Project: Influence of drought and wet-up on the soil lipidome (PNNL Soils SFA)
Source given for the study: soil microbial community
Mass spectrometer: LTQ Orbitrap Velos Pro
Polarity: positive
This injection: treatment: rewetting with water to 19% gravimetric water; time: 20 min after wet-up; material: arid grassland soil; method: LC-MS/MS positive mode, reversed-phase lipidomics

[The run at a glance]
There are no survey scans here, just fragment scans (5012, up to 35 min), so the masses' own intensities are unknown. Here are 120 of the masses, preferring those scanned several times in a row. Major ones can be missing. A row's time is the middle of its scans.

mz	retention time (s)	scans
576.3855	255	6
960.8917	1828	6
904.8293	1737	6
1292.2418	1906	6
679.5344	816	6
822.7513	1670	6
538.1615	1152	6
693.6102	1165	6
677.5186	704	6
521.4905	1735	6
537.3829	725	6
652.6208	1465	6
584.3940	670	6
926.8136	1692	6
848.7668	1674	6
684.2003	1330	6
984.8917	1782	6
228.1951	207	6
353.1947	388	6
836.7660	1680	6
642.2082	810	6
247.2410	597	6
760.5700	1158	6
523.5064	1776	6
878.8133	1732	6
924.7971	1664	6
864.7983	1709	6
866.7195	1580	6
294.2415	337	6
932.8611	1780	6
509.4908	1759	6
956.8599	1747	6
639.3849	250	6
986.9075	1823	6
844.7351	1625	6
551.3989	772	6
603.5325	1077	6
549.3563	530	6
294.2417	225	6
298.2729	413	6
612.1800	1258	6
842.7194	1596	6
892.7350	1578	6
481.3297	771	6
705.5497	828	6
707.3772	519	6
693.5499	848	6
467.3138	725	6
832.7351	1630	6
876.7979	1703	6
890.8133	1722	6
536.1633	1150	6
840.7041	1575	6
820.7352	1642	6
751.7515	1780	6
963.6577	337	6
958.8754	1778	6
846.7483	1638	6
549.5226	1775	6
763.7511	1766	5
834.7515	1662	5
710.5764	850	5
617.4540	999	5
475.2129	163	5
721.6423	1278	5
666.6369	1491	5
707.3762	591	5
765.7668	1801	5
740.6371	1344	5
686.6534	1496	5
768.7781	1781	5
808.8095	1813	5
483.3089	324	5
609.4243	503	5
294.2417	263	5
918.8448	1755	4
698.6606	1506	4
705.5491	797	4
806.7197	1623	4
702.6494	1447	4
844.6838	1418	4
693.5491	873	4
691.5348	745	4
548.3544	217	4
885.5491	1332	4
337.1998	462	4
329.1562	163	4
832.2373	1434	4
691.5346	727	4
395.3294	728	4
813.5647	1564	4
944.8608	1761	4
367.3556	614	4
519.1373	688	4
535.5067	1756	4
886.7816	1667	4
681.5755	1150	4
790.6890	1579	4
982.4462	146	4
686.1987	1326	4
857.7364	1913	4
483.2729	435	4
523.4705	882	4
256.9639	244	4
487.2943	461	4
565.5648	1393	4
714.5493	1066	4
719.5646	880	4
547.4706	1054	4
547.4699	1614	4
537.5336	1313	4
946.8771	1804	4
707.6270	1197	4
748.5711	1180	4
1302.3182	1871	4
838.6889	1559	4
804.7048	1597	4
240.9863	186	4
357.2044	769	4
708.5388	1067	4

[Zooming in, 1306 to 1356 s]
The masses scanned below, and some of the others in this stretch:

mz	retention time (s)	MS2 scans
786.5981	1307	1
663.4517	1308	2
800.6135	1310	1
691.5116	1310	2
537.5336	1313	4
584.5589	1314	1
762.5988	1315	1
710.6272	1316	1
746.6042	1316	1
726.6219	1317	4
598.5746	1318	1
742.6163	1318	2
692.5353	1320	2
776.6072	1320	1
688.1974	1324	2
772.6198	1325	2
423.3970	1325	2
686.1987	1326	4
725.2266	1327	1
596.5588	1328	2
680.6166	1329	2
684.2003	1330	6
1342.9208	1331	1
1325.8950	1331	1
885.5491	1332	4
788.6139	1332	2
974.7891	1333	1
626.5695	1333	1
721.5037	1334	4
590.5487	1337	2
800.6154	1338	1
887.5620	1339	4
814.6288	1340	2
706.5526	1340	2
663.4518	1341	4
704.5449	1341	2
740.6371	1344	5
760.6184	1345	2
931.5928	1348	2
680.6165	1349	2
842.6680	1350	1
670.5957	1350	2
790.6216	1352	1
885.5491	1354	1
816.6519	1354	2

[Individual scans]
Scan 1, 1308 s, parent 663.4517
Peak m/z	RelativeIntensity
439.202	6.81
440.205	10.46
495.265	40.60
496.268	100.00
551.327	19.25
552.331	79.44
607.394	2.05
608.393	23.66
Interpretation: Ion formula C42H64O4P+; adduct and structure open. Some main peaks are unassigned, so the spectrum may be mixed.

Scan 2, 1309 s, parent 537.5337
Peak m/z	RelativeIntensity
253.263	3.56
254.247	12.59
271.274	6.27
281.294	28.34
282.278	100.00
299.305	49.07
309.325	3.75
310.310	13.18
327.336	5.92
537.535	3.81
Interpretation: [M+H]+ of C34H68N2O2; a weak lead is N-[2-(hexadecanoylamino)ethyl]hexadecanamide, CCCCCCCCCCCCCCCC(=O)NCCNC(=O)CCCCCCCCCCCCCCC or something close to it. (p = 0.57).
Assigned peaks:
254.247 C16H32NO+
271.274 C16H35N2O+
281.294 C18H37N2+
282.278 C18H36NO+
299.305 C18H39N2O+
310.310 C20H40NO+
327.336 C20H43N2O+
537.535 C34H69N2O2+ (precursor)

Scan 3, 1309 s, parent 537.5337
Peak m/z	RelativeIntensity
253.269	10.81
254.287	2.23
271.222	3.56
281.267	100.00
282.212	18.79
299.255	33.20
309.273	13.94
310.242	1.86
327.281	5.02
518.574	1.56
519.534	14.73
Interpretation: Ion formula C34H69N2O2+; adduct and structure open. This scan alone may not settle the call. Some main peaks are unassigned, so the spectrum may be mixed.

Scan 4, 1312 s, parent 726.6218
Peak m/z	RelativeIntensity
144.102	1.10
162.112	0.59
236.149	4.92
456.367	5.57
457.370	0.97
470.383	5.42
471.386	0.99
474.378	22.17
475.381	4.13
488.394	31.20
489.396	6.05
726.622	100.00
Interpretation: Fragments are those of a DGTS or DGTA betaine lipid. Mass fits DGTS 33:0, C43H83NO7, as [M+H]+. Only the total of carbons and double bonds is known.
Assigned peaks:
236.149 C10H22NO5+
456.367 C26H50NO5+
470.383 C27H52NO5+
474.378 C26H52NO6+
488.394 C27H54NO6+
726.622 C43H84NO7+ (precursor)

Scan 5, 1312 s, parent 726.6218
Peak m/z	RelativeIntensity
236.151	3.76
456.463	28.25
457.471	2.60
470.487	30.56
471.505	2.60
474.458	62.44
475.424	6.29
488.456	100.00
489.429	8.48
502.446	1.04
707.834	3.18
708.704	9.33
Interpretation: Ion formula C43H84NO7+; adduct and structure open. This scan alone may not settle the call.

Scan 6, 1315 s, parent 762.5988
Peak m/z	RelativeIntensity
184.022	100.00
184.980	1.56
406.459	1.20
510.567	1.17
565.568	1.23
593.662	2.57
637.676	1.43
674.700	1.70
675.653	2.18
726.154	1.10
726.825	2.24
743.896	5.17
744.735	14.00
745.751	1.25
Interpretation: A weak lead: PC 34:0, C42H84NO8P, [M+H]+. This scan alone may not settle the call. (p = 0.66).
Assigned peaks:
184.022 C7H6NO5+

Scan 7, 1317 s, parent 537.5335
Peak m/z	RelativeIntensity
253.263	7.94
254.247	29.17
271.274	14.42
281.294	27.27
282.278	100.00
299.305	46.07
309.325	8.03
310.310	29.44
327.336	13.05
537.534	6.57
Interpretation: [M+H]+ of C34H68N2O2; a weak lead is N-[2-(hexadecanoylamino)ethyl]hexadecanamide, CCCCCCCCCCCCCCCC(=O)NCCNC(=O)CCCCCCCCCCCCCCC or something close to it. (p = 0.57).
Assigned peaks:
253.263 C16H33N2+
254.247 C16H32NO+
271.274 C16H35N2O+
281.294 C18H37N2+
282.278 C18H36NO+
299.305 C18H39N2O+
309.325 C20H41N2+
310.310 C20H40NO+
327.336 C20H43N2O+
537.534 C34H69N2O2+ (precursor)

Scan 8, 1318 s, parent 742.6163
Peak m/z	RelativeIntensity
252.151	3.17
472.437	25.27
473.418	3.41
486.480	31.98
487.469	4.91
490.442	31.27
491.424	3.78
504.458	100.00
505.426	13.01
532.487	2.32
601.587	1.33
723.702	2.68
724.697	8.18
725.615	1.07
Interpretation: Ion formula C43H84NO8+; adduct and structure open. This scan alone may not settle the call.

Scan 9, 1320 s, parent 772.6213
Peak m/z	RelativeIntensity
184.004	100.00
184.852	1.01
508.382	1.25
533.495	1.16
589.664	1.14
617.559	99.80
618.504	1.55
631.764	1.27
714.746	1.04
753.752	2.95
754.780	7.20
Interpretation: Ion formula probably C44H87NO7P+. This scan alone may not settle the call.

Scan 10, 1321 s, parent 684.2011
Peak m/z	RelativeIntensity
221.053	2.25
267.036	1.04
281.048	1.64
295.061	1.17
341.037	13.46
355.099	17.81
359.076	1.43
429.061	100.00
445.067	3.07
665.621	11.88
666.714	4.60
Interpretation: Reads as siloxane background ion. This scan alone may not settle the call. (p = 0.93)

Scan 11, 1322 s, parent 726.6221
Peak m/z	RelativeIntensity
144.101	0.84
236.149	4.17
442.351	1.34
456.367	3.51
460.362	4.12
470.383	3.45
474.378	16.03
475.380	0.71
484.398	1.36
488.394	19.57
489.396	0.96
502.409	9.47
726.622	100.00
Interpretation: Lipid: DGTS 33:0 (C43H83NO7, [M+H]+).
Assigned peaks:
144.101 C7H14NO2+
236.149 C10H22NO5+
442.351 C25H48NO5+
456.367 C26H50NO5+
460.362 C25H50NO6+
470.383 C27H52NO5+
474.378 C26H52NO6+
484.398 C28H54NO5+
488.394 C27H54NO6+
502.409 C28H56NO6+
726.622 C43H84NO7+ (precursor)

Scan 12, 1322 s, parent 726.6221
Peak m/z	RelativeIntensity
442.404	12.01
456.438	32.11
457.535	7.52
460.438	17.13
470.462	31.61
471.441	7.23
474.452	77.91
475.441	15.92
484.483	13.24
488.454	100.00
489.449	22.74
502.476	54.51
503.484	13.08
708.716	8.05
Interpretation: Ion formula C43H84NO7+; adduct and structure open. This scan alone may not settle the call.

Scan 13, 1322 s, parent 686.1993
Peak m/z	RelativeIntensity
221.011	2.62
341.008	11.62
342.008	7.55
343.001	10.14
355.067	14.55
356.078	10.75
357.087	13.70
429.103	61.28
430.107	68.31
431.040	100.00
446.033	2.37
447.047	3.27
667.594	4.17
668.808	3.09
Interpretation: Reads as siloxane background ion. This scan alone may not settle the call. (p = 0.93)

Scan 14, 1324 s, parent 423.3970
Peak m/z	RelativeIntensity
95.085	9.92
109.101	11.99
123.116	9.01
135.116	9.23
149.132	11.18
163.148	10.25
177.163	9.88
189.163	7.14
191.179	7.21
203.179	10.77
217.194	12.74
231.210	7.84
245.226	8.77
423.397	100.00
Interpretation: Ion formula probably C31H51+. (p = 0.81).
Assigned peaks:
95.085 C7H11+
109.101 C8H13+
123.116 C9H15+
135.116 C10H15+
149.132 C11H17+
163.148 C12H19+
177.163 C13H21+
189.163 C14H21+
191.179 C14H23+
203.179 C15H23+
217.194 C16H25+
231.210 C17H27+ (C14H24 lost)
245.226 C18H29+ (C13H22 lost)
423.397 C31H51+ (precursor)

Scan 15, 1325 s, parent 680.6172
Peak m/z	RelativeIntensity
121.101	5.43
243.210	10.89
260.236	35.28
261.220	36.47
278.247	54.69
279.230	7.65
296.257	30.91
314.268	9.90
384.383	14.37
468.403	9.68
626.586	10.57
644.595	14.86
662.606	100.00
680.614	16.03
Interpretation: Ion C42H82NO5+, likely [M+H]+ of C42H81NO5; structure open. (p = 0.93).
Assigned peaks:
121.101 C9H13+
243.210 C18H27+
260.236 C18H30N+
261.220 C18H29O+
278.247 C18H32NO+
279.230 C18H31O2+
296.257 C18H34NO2+
314.268 C18H36NO3+
384.383 C24H50NO2+
468.403 C28H54NO4+
626.586 C42H76NO2+ (3 H2O lost)
644.595 C42H78NO3+ (2 H2O lost)
662.606 C42H80NO4+ (H2O lost)
680.614 C42H82NO5+ (precursor)

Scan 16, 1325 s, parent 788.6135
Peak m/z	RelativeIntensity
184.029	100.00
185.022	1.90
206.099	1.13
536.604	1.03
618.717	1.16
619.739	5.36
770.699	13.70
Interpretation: Ion formula probably C44H87NO8P+.

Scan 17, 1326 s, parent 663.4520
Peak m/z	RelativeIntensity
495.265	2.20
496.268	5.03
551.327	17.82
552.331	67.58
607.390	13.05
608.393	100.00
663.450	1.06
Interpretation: Ion C42H64O4P+, likely [M+H]+ of C42H63O4P; structure open.

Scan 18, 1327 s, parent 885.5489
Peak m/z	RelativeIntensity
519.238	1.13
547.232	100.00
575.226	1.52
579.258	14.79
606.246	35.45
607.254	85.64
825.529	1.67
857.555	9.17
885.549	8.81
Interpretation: [M+H]+ of C55H72N4O6; a weak lead is Pheophytin-b, C=Cc1c(C)c2cc3nc(c4c5[nH]c(cc6nc(cc1[nH]2)C(C=O)=C6CC)c(C)c5C(=O)C4C(=O)OC)C(CCC(=O)OCC=C(C)CCCC(C)CCCC(C)CCCC(C)C)C3C or something close to it. (p = 0.67). Class: Tetrapyrroles and derivatives.
Assigned peaks:
547.232 C33H31N4O4+
579.258 C34H35N4O5+
606.246 C35H34N4O6+•
607.254 C35H35N4O6+
857.555 C54H73N4O5+ (CO lost)
885.549 C55H73N4O6+ (precursor)

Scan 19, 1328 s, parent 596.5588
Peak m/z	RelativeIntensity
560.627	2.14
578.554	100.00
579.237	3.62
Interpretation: Ion formula probably C37H74NO4+.

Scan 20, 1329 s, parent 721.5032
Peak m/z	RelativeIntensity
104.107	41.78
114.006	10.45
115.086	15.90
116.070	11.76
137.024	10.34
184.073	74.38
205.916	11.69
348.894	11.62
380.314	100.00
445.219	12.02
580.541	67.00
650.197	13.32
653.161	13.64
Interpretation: Low-mass fragments fit 116.070 C5H10NO2+, 115.086 C5H11N2O+, 104.107 C5H14NO+. Commonly read as 104.107 (choline), though other structures fit. No formula scored well. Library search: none.

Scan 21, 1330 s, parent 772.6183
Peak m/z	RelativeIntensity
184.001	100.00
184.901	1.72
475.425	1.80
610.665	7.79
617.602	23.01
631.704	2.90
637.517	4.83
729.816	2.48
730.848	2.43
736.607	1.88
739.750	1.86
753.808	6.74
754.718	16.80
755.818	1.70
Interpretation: Ion formula probably C44H87NO7P+.

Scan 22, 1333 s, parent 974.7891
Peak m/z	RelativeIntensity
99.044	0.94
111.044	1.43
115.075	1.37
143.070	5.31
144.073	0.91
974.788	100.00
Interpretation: Low-mass fragments fit 143.070 C7H11O3+, 115.075 C6H11O2+, 111.044 C6H7O2+, 99.044 C5H7O2+. No formula scored well. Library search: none.

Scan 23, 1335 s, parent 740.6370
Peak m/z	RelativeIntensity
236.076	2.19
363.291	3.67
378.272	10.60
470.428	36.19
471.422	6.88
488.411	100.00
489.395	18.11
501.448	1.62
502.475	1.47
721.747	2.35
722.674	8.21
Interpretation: Ion formula probably C44H86NO7+. This scan alone may not settle the call.

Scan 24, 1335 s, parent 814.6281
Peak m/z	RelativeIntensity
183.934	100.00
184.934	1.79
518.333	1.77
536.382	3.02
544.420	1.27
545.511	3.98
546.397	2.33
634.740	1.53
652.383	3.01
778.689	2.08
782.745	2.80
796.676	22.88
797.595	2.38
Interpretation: Ion formula probably C46H89NO8P+. This scan alone may not settle the call. Some main peaks are unassigned, so the spectrum may be mixed.

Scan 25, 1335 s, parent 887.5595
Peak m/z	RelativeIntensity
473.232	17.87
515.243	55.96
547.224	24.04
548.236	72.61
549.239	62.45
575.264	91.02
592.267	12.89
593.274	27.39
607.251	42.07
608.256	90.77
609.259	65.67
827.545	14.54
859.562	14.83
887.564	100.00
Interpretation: Ion formula probably C55H73N4O6+. The selected precursor is its M+2 isotope peak. (p = 0.51)

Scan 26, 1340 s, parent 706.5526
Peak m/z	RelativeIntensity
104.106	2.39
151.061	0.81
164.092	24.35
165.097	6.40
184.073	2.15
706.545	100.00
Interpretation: Low-mass fragments fit 164.092 C7H10N5+, 104.106 C5H14NO+. No formula scored well. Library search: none.

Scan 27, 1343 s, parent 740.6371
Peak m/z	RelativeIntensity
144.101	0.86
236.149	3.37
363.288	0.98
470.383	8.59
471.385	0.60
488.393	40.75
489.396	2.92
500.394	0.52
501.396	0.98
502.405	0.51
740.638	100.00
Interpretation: DGTS 34:0, C44H85NO7, [M+H]+; DGTS or DGTA betaine lipid by its class-specific fragments.
Assigned peaks:
236.149 C10H22NO5+
470.383 C27H52NO5+
488.393 C27H54NO6+
740.638 C44H86NO7+ (precursor)

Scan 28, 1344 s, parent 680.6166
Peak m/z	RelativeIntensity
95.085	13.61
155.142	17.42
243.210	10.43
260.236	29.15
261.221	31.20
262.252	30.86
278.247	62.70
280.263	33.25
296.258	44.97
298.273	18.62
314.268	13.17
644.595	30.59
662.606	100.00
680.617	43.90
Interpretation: Ion C42H82NO5+, likely [M+H]+ of C42H81NO5; structure open. (p = 0.90).
Assigned peaks:
95.085 C7H11+
155.142 C10H19O+
243.210 C18H27+
260.236 C18H30N+
261.221 C18H29O+
262.252 C18H32N+
278.247 C18H32NO+
280.263 C18H34NO+
296.258 C18H34NO2+
298.273 C18H36NO2+
314.268 C18H36NO3+
644.595 C42H78NO3+ (2 H2O lost)
662.606 C42H80NO4+ (H2O lost)
680.617 C42H82NO5+ (precursor)

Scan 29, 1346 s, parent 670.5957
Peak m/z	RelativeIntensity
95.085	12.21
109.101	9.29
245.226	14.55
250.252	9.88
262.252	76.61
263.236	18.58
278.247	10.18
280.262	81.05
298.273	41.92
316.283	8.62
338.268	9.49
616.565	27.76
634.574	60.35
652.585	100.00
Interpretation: A weak lead: Cer 40:1;O5, C40H79NO6, [M+H]+. (p = 0.86).
Assigned peaks:
95.085 C7H11+
109.101 C8H13+
245.226 C18H29+
250.252 C17H32N+
262.252 C18H32N+
263.236 C18H31O+
278.247 C18H32NO+
280.262 C18H34NO+
298.273 C18H36NO2+
316.283 C18H38NO3+
338.268 C20H36NO3+
616.565 C40H74NO3+ (3 H2O lost)
634.574 C40H76NO4+ (2 H2O lost)
652.585 C40H78NO5+ (H2O lost)

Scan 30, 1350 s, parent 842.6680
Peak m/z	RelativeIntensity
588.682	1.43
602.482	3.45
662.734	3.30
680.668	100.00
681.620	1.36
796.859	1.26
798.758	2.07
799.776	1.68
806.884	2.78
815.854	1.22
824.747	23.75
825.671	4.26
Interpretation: Ion C48H92NO10+, likely [M+H]+ of C48H91NO10; structure open. This scan alone may not settle the call. (p = 0.75)

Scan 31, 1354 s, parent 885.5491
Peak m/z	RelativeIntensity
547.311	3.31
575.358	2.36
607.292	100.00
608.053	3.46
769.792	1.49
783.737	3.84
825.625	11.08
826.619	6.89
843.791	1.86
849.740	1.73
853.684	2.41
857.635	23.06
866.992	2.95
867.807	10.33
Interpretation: [M+H]+ of C55H72N4O6; a weak lead is Pheophytin-b, C=Cc1c(C)c2cc3nc(c4c5[nH]c(cc6nc(cc1[nH]2)C(C=O)=C6CC)c(C)c5C(=O)C4C(=O)OC)C(CCC(=O)OCC=C(C)CCCC(C)CCCC(C)CCCC(C)C)C3C or something close to it. This scan alone may not settle the call. (p = 0.61).
Assigned peaks:
607.292 C36H39N4O5+

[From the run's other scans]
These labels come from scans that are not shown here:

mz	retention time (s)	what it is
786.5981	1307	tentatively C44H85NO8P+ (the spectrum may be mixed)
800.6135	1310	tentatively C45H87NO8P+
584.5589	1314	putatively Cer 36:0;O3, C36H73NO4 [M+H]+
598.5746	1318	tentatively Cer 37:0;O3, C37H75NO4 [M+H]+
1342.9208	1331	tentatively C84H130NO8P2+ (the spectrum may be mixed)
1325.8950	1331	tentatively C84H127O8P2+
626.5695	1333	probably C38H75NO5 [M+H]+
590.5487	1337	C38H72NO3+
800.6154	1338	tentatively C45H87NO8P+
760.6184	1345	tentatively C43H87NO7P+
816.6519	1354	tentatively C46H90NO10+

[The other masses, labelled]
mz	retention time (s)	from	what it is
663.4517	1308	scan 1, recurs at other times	probably C42H64O4P+ (the spectrum may be mixed) (perhaps background, or a peak's tail)
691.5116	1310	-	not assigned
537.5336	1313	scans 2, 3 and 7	tentatively N-[2-(hexadecanoylamino)ethyl]hexadecanamide or an isomer, C34H68N2O2 [M+H]+, usually a lab contaminant
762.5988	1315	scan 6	tentatively PC 34:0, C42H84NO8P [M+H]+
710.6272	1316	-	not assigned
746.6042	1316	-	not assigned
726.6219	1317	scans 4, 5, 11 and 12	DGTS 33:0, C43H83NO7 [M+H]+
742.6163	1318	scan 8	probably C43H84NO8+
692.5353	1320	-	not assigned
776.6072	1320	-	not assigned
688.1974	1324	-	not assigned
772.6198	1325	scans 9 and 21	tentatively C44H87NO7P+
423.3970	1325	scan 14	tentatively C31H51+
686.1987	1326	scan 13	probably a siloxane background ion
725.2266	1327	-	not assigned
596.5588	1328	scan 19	tentatively C37H74NO4+
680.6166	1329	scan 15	probably C42H81NO5 [M+H]+
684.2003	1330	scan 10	probably a siloxane background ion
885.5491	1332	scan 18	tentatively Pheophytin-b or an isomer, C55H72N4O6 [M+H]+
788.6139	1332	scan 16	tentatively C44H87NO8P+
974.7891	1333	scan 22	not assigned
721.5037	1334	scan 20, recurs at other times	not assigned (perhaps background, or a peak's tail)
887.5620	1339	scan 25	perhaps an isotope peak of C55H73N4O6+
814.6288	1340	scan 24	tentatively C46H89NO8P+ (the spectrum may be mixed)
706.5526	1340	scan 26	not assigned
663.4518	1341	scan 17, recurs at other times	probably C42H63O4P [M+H]+ (perhaps background, or a peak's tail)
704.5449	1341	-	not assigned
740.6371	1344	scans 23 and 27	DGTS 34:0, C44H85NO7 [M+H]+
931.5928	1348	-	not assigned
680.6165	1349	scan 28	probably C42H81NO5 [M+H]+
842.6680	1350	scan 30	probably C48H91NO10 [M+H]+
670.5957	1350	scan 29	tentatively Cer 40:1;O5, C40H79NO6 [M+H]+
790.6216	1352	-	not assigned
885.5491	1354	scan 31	tentatively Pheophytin-b or an isomer, C55H72N4O6 [M+H]+